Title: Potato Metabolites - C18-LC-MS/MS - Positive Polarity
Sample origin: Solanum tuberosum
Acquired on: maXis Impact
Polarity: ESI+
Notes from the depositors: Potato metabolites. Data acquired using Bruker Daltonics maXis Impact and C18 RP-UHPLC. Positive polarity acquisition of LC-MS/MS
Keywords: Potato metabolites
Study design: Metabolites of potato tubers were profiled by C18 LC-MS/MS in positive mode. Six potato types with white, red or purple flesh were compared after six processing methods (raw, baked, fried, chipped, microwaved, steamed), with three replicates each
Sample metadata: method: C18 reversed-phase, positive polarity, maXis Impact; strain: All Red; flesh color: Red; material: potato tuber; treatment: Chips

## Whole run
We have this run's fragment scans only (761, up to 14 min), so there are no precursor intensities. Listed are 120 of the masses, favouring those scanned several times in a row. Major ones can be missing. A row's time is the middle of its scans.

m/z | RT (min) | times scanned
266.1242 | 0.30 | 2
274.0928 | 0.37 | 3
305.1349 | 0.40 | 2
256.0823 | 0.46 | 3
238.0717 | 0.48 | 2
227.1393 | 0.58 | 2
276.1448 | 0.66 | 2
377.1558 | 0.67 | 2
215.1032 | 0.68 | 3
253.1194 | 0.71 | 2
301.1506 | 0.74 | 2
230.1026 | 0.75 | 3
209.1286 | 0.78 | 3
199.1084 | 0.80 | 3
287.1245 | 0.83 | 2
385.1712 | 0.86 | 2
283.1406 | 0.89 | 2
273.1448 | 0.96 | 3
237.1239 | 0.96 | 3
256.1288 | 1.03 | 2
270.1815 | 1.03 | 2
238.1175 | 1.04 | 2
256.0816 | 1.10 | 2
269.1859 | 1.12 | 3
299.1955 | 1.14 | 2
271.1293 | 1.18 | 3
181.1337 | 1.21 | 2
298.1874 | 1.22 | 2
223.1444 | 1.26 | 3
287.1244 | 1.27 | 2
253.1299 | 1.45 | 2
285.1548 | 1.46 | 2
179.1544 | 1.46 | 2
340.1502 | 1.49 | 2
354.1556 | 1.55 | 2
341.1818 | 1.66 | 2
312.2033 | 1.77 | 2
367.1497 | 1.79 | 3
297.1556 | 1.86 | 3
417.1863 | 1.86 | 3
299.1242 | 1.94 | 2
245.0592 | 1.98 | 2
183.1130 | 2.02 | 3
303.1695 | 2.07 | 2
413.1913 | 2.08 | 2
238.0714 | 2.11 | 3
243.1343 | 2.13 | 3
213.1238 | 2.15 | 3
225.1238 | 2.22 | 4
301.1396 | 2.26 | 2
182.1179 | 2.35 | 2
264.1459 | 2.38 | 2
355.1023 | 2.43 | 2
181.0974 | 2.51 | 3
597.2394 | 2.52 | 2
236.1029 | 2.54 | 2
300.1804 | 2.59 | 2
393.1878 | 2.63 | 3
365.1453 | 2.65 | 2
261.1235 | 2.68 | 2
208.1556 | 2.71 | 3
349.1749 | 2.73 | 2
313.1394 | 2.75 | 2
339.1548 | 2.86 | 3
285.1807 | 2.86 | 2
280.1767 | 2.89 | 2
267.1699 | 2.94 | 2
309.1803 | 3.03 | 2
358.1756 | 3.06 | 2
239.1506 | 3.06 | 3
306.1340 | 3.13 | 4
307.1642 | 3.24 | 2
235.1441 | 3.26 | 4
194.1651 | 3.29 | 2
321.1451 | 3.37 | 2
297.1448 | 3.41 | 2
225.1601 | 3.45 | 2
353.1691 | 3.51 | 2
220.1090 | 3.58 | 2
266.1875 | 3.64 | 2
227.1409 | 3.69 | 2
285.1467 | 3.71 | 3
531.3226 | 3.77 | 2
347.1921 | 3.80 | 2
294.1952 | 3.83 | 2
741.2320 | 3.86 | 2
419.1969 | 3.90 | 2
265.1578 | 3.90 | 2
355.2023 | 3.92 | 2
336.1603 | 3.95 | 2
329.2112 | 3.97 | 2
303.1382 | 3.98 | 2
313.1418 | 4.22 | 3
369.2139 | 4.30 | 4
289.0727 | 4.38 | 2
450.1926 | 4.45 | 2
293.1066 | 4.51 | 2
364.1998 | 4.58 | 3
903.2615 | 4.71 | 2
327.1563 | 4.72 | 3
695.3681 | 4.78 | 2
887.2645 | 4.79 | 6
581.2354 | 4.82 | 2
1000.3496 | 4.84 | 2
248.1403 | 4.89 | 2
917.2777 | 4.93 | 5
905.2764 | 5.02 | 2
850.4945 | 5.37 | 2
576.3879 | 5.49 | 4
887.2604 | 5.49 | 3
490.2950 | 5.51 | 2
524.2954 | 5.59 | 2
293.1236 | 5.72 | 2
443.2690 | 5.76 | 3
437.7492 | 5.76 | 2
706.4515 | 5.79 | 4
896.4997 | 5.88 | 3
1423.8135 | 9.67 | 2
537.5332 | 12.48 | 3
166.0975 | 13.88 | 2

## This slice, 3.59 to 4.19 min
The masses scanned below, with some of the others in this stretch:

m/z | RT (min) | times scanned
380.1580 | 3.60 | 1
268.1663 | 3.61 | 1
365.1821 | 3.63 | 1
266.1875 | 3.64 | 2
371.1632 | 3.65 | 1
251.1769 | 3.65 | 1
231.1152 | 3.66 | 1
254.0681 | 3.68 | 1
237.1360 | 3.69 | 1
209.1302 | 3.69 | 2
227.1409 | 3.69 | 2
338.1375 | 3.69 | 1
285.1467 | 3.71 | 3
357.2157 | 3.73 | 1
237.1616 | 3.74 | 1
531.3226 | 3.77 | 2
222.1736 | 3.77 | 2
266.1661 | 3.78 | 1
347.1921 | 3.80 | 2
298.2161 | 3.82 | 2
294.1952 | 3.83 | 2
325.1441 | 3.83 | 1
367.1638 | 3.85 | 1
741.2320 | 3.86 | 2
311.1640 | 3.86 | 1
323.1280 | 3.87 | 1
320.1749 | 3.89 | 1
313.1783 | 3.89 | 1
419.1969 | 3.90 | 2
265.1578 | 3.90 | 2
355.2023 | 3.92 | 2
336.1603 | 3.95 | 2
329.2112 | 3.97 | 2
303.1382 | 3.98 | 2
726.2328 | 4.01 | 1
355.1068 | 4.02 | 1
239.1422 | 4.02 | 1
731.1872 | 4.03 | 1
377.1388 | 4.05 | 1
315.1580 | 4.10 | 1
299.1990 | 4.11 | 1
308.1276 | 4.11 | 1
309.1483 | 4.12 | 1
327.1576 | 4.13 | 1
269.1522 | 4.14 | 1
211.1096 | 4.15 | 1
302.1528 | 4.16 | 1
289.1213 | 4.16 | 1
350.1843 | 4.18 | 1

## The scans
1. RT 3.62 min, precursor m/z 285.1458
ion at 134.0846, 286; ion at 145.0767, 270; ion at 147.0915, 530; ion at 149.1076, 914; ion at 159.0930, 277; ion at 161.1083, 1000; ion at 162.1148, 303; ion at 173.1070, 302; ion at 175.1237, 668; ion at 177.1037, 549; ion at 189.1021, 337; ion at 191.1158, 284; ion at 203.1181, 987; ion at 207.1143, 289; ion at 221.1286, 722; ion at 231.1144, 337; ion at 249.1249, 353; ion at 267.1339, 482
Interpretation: C13H21N2O5+; most likely C13H20N2O5 as [M+H]+. No structure assigned.
Assigned peaks:
- 134.0846 C8H10N2+•
- 145.0767 C9H9N2+
- 147.0915 C9H11N2+
- 149.1076 C9H13N2+
- 161.1083 C10H13N2+
- 162.1148 C10H14N2+•
- 173.1070 C11H13N2+
- 175.1237 C11H15N2+
- 189.1021 C11H13N2O+
- 203.1181 C12H15N2O+
- 221.1286 C12H17N2O2+
- 231.1144 C13H15N2O2+
- 249.1249 C13H17N2O3+
- 267.1339 C13H19N2O4+

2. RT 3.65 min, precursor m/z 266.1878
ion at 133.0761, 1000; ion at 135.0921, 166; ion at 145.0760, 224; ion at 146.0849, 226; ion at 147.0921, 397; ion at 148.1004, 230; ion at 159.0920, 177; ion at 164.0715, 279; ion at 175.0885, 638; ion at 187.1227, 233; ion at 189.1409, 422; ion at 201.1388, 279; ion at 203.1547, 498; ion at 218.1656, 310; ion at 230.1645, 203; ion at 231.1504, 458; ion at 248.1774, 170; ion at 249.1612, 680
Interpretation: Best ion formula, uncertain: C14H24N3O2+.
Assigned peaks:
- 133.0761 C8H9N2+
- 135.0921 C8H11N2+
- 145.0760 C9H9N2+
- 146.0849 C9H10N2+•
- 147.0921 C9H11N2+
- 148.1004 C9H12N2+•
- 164.0715 C9H10NO2+
- 187.1227 C12H15N2+
- 201.1388 C13H17N2+
- 203.1547 C13H19N2+
- 218.1656 C13H20N3+
- 230.1645 C14H20N3+
- 231.1504 C14H19N2O+
- 248.1774 C14H22N3O+
- 249.1612 C14H21N2O2+

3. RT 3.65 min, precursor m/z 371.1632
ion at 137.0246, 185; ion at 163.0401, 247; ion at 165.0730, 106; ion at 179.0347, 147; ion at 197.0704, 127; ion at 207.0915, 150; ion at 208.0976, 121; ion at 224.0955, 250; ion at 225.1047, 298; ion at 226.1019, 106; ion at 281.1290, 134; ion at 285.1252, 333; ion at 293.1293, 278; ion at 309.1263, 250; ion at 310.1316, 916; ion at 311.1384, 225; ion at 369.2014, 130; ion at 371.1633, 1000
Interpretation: Neutral losses: C6H10O4 to 225.1047.

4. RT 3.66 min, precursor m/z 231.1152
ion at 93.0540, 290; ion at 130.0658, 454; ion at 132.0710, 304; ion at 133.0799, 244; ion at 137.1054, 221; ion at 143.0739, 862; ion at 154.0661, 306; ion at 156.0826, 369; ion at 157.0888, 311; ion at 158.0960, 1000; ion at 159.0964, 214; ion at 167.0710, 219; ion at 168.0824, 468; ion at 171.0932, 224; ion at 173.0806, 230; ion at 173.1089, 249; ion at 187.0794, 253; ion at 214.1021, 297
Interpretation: Neutral losses: C2H4O2 to 171.0932, C2H5NO2 to 156.0826. By mass alone: 130.0658 C9H8N+. Often a marker: 130.0658 (indole methylene); isomers are possible.

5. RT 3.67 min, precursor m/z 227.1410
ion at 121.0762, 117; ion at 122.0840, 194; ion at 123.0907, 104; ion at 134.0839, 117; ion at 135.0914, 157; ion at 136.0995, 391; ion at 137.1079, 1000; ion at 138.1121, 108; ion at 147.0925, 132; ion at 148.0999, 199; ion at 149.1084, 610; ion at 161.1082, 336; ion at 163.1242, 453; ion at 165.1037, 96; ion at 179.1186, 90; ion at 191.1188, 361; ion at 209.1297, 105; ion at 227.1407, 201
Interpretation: C11H19N2O3+; most likely C11H18N2O3 as [M+H]+. No structure assigned. Likely class: Diazines.
Assigned peaks:
- 121.0762 C7H9N2+
- 122.0840 C7H10N2+•
- 123.0907 C7H11N2+
- 134.0839 C8H10N2+•
- 135.0914 C8H11N2+
- 136.0995 C8H12N2+•
- 137.1079 C8H13N2+
- 147.0925 C9H11N2+
- 148.0999 C9H12N2+•
- 149.1084 C9H13N2+
- 161.1082 C10H13N2+
- 179.1186 C10H15N2O+
- 191.1188 C11H15N2O+
- 209.1297 C11H17N2O2+
- 227.1407 precursor

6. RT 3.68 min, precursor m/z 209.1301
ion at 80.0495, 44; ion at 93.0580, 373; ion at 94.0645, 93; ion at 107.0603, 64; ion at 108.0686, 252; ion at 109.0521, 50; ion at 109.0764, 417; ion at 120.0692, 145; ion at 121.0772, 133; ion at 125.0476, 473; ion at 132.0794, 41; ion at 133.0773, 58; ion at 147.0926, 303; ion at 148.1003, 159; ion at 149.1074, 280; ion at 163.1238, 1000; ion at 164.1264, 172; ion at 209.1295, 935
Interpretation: Appears at about the same time as scan 5, and together they fit one molecule, C11H18N2O3, as [M+H]+ there and [M+H-H2O]+ here. So this ion is probably C11H17N2O2+.
Assigned peaks:
- 80.0495 C5H6N+
- 93.0580 C6H7N+•
- 94.0645 C6H8N+
- 107.0603 C6H7N2+
- 108.0686 C6H8N2+•
- 109.0764 C6H9N2+
- 120.0692 C7H8N2+•
- 121.0772 C7H9N2+
- 125.0476 C6H7NO2+•
- 132.0794 C9H10N+
- 147.0926 C9H11N2+
- 148.1003 C9H12N2+•
- 149.1074 C9H13N2+
- 163.1238 C10H15N2+
- 209.1295 precursor

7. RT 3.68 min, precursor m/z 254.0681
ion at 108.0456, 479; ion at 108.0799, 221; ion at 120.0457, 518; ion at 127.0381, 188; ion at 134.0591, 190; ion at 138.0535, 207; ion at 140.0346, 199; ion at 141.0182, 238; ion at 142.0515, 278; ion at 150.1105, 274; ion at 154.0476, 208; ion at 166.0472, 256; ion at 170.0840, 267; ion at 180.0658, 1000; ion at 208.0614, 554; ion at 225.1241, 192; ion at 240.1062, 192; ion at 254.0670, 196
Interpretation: Neutral losses: CH2O2 to 208.0614. By mass alone: 140.0346 C6H6NO3+.

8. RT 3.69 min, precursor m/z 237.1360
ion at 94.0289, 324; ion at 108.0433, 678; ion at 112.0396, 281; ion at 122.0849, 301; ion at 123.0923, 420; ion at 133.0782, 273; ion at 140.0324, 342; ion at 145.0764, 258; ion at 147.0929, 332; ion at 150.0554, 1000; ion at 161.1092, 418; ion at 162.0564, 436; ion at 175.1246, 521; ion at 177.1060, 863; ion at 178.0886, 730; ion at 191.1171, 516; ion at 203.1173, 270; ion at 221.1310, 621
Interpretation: Best ion formula, uncertain: C11H17N4O2+. The call may need more than this one scan.

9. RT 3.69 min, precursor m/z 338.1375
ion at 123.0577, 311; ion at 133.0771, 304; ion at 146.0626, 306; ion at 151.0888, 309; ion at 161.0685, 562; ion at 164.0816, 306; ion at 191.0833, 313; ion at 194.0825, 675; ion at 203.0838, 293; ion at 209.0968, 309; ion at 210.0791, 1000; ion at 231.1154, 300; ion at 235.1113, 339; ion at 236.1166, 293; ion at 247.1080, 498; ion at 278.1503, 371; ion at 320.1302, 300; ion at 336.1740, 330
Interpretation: Best ion formula, uncertain: C15H20N3O6+. This scan alone may not settle the call.
Assigned peaks:
- 133.0771 C8H9N2+
- 164.0816 C8H10N3O+
- 194.0825 C10H12NO3+
- 210.0791 C13H10N2O+•
- 236.1166 C12H16N2O3+•
- 247.1080 C13H15N2O3+

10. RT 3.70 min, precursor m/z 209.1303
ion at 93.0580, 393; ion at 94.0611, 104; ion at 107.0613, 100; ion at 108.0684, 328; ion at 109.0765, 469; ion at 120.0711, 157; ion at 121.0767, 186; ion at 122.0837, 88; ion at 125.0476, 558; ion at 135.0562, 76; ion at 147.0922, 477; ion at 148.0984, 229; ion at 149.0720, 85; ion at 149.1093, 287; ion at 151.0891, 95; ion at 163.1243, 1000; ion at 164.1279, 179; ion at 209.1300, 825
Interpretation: Appears at about the same time as scan 5, and the two masses fit one molecule, C11H18N2O3, as [M+H]+ there and [M+H-H2O]+ here. That would make the ion C11H17N2O2+.
Assigned peaks:
- 93.0580 C6H7N+•
- 107.0613 C6H7N2+
- 108.0684 C6H8N2+•
- 109.0765 C6H9N2+
- 121.0767 C7H9N2+
- 125.0476 C6H7NO2+•
- 135.0562 C7H7N2O+
- 147.0922 C9H11N2+
- 149.0720 C8H9N2O+
- 209.1300 precursor

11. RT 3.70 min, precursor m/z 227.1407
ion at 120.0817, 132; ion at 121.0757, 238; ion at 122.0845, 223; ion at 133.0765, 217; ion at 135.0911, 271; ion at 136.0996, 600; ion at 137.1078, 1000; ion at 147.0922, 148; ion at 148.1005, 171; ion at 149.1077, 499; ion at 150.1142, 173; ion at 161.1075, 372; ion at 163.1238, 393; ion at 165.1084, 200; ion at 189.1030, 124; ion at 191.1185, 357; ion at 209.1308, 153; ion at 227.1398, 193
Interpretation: C11H19N2O3+; most likely C11H18N2O3 as [M+H]+. No structure assigned. Likely class: Diazines.
Assigned peaks:
- 120.0817 C8H10N+
- 121.0757 C7H9N2+
- 122.0845 C7H10N2+•
- 133.0765 C8H9N2+
- 135.0911 C8H11N2+
- 136.0996 C8H12N2+•
- 137.1078 C8H13N2+
- 147.0922 C9H11N2+
- 148.1005 C9H12N2+•
- 149.1077 C9H13N2+
- 150.1142 C9H14N2+•
- 161.1075 C10H13N2+
- 163.1238 C10H15N2+
- 191.1185 C11H15N2O+
- 227.1398 precursor

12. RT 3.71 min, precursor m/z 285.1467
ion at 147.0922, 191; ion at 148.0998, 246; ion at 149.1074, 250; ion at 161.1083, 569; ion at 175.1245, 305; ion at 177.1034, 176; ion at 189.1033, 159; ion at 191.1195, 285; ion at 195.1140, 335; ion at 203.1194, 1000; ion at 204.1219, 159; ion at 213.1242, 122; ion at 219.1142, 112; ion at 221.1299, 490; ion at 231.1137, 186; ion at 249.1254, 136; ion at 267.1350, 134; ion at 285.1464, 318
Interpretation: Best ion formula, uncertain: C13H21N2O5+. This scan alone may not settle the call.
Assigned peaks:
- 147.0922 C9H11N2+
- 148.0998 C9H12N2+•
- 149.1074 C9H13N2+
- 161.1083 C10H13N2+
- 177.1034 C10H13N2O+
- 189.1033 C11H13N2O+
- 195.1140 C10H15N2O2+
- 213.1242 C10H17N2O3+
- 219.1142 C12H15N2O2+
- 221.1299 C12H17N2O2+
- 231.1137 C13H15N2O2+
- 267.1350 C13H19N2O4+
- 285.1464 precursor

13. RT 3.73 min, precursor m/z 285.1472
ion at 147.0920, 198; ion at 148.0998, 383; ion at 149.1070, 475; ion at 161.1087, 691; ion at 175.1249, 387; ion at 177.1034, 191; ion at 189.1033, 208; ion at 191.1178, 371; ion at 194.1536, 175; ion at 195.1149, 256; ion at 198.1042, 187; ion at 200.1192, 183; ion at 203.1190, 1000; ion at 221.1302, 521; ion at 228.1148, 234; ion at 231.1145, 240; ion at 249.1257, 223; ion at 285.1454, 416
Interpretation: Neutral losses: 2 H2O to 249.1257, 3 H2O to 231.1145, CH2O2 + H2O to 221.1302. By mass alone: 149.1070 C9H13N2+.

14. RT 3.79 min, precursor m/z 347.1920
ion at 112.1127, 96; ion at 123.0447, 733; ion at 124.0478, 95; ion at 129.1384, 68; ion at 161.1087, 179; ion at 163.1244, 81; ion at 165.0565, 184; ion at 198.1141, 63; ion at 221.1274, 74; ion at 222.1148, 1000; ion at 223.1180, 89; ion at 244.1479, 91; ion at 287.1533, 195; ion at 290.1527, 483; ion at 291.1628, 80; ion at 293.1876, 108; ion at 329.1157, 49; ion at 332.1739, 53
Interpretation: By mass alone: 129.1384 C7H17N2+, 123.0447 C7H7O2+, 112.1127 C7H14N+.

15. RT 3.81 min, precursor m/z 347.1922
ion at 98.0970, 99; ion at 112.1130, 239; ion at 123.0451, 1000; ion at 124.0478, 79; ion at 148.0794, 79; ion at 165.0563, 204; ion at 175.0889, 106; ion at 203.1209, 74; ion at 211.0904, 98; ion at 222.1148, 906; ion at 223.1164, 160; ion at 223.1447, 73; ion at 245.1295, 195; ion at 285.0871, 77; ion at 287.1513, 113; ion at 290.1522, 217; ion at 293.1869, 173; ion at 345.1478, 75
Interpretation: By mass alone: 123.0451 C7H7O2+, 112.1130 C7H14N+, 98.0970 C6H12N+.

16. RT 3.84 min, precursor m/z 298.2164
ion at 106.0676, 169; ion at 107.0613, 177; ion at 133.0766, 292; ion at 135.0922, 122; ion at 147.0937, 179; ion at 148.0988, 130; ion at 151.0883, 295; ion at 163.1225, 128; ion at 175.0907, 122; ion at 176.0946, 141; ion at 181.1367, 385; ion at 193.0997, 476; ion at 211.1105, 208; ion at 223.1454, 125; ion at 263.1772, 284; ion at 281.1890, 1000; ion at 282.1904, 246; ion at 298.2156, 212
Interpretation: Neutral losses: NH3 to 281.1890.

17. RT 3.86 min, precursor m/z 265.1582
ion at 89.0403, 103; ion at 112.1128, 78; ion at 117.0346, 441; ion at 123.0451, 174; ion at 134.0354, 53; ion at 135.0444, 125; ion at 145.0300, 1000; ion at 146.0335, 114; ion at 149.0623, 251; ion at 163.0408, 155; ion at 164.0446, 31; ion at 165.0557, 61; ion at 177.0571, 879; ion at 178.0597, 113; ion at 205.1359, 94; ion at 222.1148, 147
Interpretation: By mass alone: 112.1128 C7H14N+.

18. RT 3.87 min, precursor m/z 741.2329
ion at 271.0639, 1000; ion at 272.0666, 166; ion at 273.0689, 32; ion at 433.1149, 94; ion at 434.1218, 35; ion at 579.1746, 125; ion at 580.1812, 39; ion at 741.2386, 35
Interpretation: Not annotated.

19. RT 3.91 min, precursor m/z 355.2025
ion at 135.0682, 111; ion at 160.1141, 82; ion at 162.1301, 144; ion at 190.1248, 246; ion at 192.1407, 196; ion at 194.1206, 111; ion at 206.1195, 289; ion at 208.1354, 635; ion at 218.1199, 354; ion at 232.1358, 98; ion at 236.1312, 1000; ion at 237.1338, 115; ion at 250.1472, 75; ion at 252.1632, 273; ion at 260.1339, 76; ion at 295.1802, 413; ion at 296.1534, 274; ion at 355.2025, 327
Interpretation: Best ion formula, uncertain: C21H27N2O3+.

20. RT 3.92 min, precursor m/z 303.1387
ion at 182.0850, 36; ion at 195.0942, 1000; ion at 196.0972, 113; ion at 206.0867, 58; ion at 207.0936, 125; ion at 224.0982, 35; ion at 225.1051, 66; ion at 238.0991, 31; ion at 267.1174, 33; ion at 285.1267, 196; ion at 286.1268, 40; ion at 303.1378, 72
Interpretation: Neutral losses: H2O to 285.1267. Tentative formulas, best first: C13H23N2O4S+ 0.09.

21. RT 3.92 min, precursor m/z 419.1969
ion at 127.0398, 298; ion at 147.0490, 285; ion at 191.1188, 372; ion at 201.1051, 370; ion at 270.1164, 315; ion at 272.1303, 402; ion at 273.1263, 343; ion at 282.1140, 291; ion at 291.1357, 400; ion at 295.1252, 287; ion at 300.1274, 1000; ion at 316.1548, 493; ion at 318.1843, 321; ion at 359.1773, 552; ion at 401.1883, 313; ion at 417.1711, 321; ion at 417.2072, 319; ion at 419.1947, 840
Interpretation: Neutral losses: H2O to 401.1883, C2H4O2 to 359.1773.

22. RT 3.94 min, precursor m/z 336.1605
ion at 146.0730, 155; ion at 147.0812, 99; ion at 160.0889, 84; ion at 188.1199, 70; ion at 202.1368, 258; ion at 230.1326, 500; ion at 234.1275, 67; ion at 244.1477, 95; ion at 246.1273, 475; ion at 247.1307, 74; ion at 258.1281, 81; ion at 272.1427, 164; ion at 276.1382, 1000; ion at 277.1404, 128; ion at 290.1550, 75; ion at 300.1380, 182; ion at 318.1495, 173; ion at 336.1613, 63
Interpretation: Neutral losses: H2O to 318.1495, 2 H2O to 300.1380, C2H4O2 to 276.1382, CH2O2 + H2O to 272.1427.

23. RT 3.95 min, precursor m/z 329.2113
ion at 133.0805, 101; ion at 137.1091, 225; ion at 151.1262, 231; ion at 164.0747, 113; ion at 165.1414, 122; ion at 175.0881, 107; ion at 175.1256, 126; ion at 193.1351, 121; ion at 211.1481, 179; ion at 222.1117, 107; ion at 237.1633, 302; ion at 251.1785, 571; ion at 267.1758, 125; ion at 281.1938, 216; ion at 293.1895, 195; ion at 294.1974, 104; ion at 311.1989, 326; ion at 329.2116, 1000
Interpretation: C21H29O3+; most likely C21H28O3 as [M+H]+. No structure assigned.

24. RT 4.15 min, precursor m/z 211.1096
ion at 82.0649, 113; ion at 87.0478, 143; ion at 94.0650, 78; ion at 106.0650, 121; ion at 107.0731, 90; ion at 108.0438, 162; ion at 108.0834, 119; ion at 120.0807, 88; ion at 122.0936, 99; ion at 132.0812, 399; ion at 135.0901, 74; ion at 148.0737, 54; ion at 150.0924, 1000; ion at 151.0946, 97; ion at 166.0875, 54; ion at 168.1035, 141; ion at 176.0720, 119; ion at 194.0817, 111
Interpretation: C10H15N2O3+; most likely C10H14N2O3 as [M+H]+. No structure assigned.
Assigned peaks:
- 82.0649 C5H8N+
- 94.0650 C6H8N+
- 106.0650 C7H8N+
- 108.0438 C6H6NO+
- 120.0807 C8H10N+
- 132.0812 C9H10N+
- 150.0924 C9H12NO+
- 194.0817 C10H12NO3+

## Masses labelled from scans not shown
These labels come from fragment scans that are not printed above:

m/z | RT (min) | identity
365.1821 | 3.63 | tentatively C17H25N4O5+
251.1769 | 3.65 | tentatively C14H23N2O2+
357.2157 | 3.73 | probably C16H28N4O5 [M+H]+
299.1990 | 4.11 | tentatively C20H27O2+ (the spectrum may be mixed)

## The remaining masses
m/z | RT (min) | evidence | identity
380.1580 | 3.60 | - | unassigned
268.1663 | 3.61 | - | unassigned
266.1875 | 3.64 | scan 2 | tentatively C14H24N3O2+
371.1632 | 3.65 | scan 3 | unassigned
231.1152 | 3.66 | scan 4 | unassigned
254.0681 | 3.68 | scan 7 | unassigned
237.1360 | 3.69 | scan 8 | tentatively C11H17N4O2+
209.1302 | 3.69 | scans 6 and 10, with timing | probably [M+H-H2O]+ of the molecule that gives 227.1409 (C11H18N2O3)
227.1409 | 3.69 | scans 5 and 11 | probably C11H18N2O3 [M+H]+
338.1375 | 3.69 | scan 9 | tentatively C15H20N3O6+
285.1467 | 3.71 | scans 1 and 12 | probably C13H20N2O5 [M+H]+
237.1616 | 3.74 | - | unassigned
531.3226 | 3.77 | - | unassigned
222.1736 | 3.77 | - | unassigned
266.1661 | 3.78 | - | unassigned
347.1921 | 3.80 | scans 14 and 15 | unassigned
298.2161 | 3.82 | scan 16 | unassigned
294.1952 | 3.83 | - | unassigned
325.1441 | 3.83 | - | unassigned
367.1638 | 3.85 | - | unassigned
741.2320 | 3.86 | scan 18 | unassigned
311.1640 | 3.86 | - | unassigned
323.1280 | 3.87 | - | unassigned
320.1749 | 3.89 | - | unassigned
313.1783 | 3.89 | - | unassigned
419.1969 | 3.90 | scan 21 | unassigned
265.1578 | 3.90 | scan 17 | unassigned
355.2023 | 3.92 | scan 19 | tentatively C21H27N2O3+
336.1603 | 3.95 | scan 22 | unassigned
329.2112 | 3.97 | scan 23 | probably C21H28O3 [M+H]+
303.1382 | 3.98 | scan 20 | unassigned
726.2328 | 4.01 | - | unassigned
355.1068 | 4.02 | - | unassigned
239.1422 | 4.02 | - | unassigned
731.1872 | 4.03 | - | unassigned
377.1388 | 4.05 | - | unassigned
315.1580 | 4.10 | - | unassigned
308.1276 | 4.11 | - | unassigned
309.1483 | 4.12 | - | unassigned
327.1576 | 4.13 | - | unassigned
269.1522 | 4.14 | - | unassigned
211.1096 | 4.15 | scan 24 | probably C10H14N2O3 [M+H]+
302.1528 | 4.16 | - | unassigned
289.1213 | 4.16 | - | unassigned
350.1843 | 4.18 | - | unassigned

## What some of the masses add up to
- At 3.69 min, 2 masses probably come from one molecule, C11H18N2O3: 227.1409 [M+H]+ and 209.1302 [M+H-H2O]+.